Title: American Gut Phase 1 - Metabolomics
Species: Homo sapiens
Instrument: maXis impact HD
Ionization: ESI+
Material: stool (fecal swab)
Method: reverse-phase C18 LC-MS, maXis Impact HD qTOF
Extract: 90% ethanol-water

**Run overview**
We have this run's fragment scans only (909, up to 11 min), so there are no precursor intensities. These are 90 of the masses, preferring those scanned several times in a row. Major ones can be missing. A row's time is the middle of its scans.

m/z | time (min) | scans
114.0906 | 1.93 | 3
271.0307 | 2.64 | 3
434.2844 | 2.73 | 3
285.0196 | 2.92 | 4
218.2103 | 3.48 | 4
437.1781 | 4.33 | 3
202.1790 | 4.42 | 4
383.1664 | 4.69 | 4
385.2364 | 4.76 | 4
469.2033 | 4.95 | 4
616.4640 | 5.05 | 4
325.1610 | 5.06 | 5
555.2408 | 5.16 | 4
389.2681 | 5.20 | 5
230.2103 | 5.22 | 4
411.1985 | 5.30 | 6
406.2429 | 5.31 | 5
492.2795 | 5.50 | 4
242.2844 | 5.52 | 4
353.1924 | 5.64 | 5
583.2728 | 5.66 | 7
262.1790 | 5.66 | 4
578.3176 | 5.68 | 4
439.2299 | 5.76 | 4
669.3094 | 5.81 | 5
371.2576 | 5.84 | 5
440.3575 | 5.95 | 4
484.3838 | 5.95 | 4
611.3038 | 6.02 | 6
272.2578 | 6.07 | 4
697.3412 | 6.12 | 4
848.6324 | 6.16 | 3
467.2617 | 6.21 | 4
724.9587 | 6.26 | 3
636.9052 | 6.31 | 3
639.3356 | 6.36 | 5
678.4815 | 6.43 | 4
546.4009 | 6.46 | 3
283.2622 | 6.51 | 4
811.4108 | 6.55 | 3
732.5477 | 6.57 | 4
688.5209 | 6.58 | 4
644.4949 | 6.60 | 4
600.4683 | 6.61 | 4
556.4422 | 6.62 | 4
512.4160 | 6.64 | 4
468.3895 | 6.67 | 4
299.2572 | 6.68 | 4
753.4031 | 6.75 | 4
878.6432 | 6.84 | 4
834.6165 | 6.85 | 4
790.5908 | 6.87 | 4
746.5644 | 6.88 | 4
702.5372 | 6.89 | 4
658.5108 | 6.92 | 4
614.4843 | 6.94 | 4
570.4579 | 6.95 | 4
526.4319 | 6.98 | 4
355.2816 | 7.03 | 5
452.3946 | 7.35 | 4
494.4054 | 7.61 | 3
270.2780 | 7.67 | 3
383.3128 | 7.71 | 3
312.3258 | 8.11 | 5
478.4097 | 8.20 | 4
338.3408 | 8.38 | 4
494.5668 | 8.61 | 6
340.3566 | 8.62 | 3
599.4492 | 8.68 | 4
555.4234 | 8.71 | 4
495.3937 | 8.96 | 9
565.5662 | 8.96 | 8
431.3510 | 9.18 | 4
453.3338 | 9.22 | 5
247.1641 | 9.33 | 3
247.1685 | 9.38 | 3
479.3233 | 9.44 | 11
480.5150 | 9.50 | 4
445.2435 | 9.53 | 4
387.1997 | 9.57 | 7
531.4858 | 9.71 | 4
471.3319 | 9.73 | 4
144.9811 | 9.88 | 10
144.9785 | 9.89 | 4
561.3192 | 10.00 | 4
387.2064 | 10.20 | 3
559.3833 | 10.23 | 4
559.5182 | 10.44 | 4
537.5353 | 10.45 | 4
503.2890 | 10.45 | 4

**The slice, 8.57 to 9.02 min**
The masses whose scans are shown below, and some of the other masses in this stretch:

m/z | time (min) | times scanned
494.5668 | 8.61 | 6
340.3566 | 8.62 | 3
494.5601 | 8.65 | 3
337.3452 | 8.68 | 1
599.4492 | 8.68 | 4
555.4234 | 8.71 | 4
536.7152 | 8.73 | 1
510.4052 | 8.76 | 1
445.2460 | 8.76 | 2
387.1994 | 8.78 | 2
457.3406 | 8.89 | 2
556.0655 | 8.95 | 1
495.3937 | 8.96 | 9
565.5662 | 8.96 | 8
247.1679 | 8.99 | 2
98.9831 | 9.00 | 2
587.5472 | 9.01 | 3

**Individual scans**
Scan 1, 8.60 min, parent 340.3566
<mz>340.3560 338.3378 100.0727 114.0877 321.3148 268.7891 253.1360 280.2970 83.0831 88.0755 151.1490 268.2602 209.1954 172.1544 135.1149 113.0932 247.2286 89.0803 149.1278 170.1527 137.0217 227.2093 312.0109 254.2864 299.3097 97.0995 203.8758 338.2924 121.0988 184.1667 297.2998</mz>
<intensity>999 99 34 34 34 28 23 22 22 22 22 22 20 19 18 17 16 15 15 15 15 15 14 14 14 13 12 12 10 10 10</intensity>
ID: Composition C22H46NO+; not identified further. This scan alone may not settle the call.

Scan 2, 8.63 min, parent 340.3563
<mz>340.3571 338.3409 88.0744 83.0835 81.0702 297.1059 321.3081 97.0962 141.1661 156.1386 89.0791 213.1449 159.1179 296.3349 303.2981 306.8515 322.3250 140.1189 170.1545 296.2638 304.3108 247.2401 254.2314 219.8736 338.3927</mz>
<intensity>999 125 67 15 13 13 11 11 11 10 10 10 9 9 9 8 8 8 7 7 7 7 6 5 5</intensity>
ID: Tentative composition C22H46NO+. This scan alone may not settle the call.

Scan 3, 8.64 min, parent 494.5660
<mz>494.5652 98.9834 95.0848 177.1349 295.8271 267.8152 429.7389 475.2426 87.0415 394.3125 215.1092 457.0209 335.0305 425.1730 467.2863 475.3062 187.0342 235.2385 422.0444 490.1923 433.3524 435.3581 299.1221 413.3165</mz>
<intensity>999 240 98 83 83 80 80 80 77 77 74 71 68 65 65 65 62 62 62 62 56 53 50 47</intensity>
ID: Tentative composition C34H72N+. This scan alone may not settle the call.

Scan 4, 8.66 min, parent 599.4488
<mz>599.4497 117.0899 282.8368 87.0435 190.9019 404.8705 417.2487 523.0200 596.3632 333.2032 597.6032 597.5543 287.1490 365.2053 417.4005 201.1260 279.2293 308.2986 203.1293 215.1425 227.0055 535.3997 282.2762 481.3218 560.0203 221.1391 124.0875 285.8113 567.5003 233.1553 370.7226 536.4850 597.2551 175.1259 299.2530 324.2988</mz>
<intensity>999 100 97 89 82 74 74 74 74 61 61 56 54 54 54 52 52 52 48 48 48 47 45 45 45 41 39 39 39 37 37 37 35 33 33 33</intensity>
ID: Tentative composition C32H64NaO8+. This ion alone may not settle the call.

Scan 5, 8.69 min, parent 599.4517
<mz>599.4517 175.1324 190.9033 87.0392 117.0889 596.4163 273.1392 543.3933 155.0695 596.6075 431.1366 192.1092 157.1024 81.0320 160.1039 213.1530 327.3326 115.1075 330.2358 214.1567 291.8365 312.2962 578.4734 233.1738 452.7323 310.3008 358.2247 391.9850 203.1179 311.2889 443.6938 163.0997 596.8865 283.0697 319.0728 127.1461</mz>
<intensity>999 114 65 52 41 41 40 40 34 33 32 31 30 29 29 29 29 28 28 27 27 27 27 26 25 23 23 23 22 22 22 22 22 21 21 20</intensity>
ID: Tentative composition C32H64NaO8+. This ion alone may not settle the call.

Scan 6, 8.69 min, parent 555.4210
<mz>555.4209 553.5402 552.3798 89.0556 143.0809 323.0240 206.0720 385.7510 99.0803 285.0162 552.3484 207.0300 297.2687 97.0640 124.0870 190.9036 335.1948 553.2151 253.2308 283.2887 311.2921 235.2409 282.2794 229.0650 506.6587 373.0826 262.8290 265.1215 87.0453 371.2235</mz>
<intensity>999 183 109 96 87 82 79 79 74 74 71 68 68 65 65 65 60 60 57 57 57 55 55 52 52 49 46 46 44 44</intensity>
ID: Tentative composition C30H60NaO7+. This scan alone may not settle the call.

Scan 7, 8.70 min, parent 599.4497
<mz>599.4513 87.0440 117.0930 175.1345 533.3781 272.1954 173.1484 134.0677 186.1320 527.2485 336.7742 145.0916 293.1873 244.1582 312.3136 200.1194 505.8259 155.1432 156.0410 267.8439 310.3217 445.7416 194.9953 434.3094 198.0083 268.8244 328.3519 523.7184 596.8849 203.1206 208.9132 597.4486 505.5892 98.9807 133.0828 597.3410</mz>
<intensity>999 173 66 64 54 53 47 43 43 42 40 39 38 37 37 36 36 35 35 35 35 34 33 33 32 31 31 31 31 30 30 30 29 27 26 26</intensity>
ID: Tentative composition C32H64NaO8+. This ion alone may not settle the call.

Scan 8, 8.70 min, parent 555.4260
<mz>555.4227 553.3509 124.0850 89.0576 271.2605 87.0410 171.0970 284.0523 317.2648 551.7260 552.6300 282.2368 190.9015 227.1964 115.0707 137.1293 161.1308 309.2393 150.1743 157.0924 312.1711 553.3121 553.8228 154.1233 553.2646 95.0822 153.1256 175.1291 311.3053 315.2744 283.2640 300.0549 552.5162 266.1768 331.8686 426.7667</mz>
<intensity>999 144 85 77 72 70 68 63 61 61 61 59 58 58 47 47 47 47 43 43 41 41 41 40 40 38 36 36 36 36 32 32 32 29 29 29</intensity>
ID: Tentative composition C30H60NaO7+. This scan alone may not settle the call.

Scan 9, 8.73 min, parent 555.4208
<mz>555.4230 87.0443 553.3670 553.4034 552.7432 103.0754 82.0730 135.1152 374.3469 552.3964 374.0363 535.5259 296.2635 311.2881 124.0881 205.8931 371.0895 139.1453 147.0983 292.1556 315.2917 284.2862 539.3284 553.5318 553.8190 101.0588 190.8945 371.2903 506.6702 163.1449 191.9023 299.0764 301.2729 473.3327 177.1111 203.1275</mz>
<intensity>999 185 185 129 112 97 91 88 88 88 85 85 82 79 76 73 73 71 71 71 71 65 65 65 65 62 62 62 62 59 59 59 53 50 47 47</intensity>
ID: Composition C30H60NaO7+; not identified further. This scan alone may not settle the call.

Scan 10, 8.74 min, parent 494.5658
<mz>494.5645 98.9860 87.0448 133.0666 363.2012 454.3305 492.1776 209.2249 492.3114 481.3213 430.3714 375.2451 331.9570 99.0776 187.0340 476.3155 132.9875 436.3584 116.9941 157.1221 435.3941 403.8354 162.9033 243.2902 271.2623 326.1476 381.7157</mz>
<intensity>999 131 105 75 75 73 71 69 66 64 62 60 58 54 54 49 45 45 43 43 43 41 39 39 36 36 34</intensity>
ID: Tentative composition C34H72N+.

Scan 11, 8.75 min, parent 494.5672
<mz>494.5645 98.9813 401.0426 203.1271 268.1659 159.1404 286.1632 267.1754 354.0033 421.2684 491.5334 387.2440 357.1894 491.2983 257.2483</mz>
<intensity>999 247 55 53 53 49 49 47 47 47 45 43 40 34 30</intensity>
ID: Tentative composition C34H72N+. This scan alone may not settle the call.

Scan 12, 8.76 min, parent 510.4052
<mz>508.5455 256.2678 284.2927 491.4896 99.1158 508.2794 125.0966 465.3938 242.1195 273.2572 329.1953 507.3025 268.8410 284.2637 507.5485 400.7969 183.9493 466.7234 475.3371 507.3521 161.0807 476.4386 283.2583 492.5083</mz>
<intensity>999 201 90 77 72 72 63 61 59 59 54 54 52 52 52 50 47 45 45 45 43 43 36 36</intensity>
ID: By mass alone: 125.0966 C8H13O+, 99.1158 C7H15+.

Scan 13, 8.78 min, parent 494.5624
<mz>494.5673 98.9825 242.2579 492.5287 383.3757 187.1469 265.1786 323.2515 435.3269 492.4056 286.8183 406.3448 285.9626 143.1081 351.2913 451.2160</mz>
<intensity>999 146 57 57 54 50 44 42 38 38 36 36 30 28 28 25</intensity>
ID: Tentative composition C34H72N+. This scan alone may not settle the call.

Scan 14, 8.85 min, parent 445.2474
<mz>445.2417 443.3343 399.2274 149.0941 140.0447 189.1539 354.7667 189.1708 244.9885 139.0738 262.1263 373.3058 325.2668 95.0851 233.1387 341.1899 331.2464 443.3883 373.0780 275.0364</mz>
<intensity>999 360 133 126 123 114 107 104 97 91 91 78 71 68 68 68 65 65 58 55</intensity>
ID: By mass alone: 140.0447 C5H6N3O2+, 95.0851 C7H11+.

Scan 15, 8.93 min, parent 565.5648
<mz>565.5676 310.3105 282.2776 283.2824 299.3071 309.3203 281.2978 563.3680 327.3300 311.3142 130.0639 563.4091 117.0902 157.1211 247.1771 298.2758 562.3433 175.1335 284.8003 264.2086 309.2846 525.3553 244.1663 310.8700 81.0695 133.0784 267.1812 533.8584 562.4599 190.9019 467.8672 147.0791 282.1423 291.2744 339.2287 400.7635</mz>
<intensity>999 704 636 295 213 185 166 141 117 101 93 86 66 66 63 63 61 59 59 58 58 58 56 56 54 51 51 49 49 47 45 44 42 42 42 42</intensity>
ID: Tentative composition C36H73N2O2+.

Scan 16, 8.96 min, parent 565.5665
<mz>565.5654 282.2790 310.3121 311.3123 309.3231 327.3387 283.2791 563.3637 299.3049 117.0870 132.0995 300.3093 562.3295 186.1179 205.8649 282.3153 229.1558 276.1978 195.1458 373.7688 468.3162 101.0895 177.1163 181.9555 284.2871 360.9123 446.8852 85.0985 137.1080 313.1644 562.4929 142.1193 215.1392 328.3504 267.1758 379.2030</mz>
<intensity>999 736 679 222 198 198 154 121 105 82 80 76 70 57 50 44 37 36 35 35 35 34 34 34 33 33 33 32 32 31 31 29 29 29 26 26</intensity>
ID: Composition C36H73N2O2+; not identified further. This scan alone may not settle the call.

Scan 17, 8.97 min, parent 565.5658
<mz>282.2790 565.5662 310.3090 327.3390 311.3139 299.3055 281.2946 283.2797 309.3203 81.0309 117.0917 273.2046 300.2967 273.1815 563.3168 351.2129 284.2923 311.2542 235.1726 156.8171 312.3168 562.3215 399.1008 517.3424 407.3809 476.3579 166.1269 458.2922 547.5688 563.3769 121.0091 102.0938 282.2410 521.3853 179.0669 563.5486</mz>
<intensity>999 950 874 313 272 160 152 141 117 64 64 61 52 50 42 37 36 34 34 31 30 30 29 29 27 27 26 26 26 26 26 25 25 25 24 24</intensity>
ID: [M+H]+ of C36H72N2O2; probably N-[2-(hexadecanoylamino)ethyl]octadecanamide, CCCCCCCCCCCCCCCCCC(=O)NCCNC(=O)CCCCCCCCCCCCCCC or a near isomer. This scan alone may not settle the call. Estimated probability 0.74.
Fragment ions: 117.0917 = C6H13O2+ | 281.2946 = C18H37N2+ | 282.2790 = C18H36NO+ | 299.3055 = C18H39N2O+ | 310.3090 = C20H40NO+ | 565.5662 = C36H73N2O2+ (precursor)

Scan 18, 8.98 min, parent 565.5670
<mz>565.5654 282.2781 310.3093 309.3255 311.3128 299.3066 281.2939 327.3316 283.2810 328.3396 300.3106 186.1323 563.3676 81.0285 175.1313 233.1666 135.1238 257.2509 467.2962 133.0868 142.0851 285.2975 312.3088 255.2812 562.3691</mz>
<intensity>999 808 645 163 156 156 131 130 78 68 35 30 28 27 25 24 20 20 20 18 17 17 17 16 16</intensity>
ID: [M+H]+ of C36H72N2O2; probably N-[2-(hexadecanoylamino)ethyl]octadecanamide, CCCCCCCCCCCCCCCCCC(=O)NCCNC(=O)CCCCCCCCCCCCCCC or a near isomer. Estimated probability 0.72.
Fragment ions: 281.2939 = C18H37N2+ | 282.2781 = C18H36NO+ | 299.3066 = C18H39N2O+ | 309.3255 = C20H41N2+ | 310.3093 = C20H40NO+ | 565.5654 = C36H73N2O2+ (precursor)

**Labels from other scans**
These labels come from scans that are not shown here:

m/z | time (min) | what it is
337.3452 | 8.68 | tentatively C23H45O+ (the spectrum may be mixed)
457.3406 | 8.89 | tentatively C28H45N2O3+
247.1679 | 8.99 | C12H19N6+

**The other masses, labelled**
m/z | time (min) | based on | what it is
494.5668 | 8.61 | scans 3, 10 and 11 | tentatively C34H72N+
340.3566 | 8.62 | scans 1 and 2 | probably C22H46NO+
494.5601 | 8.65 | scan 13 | tentatively C34H72N+
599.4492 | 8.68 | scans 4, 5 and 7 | tentatively C32H64NaO8+
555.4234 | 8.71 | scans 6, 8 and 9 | tentatively C30H60NaO7+
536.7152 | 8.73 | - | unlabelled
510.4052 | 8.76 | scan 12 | unlabelled
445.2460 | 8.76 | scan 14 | unlabelled
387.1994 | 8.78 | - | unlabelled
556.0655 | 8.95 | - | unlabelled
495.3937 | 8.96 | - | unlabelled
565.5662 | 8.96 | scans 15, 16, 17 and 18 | likely N-[2-(hexadecanoylamino)ethyl]octadecanamide or an isomer, C36H72N2O2 [M+H]+, usually a lab contaminant
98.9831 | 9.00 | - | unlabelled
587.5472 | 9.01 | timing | probably [M+Na]+ of the molecule that gives 565.5662 (likely N-[2-(hexadecanoylamino)ethyl]octadecanamide or an isomer), usually a lab contaminant

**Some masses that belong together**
- At 8.96 min, 2 masses probably come from one molecule, likely N-[2-(hexadecanoylamino)ethyl]octadecanamide or an isomer (C36H72N2O2), usually a lab contaminant: 565.5662 [M+H]+ and 587.5472 [M+Na]+.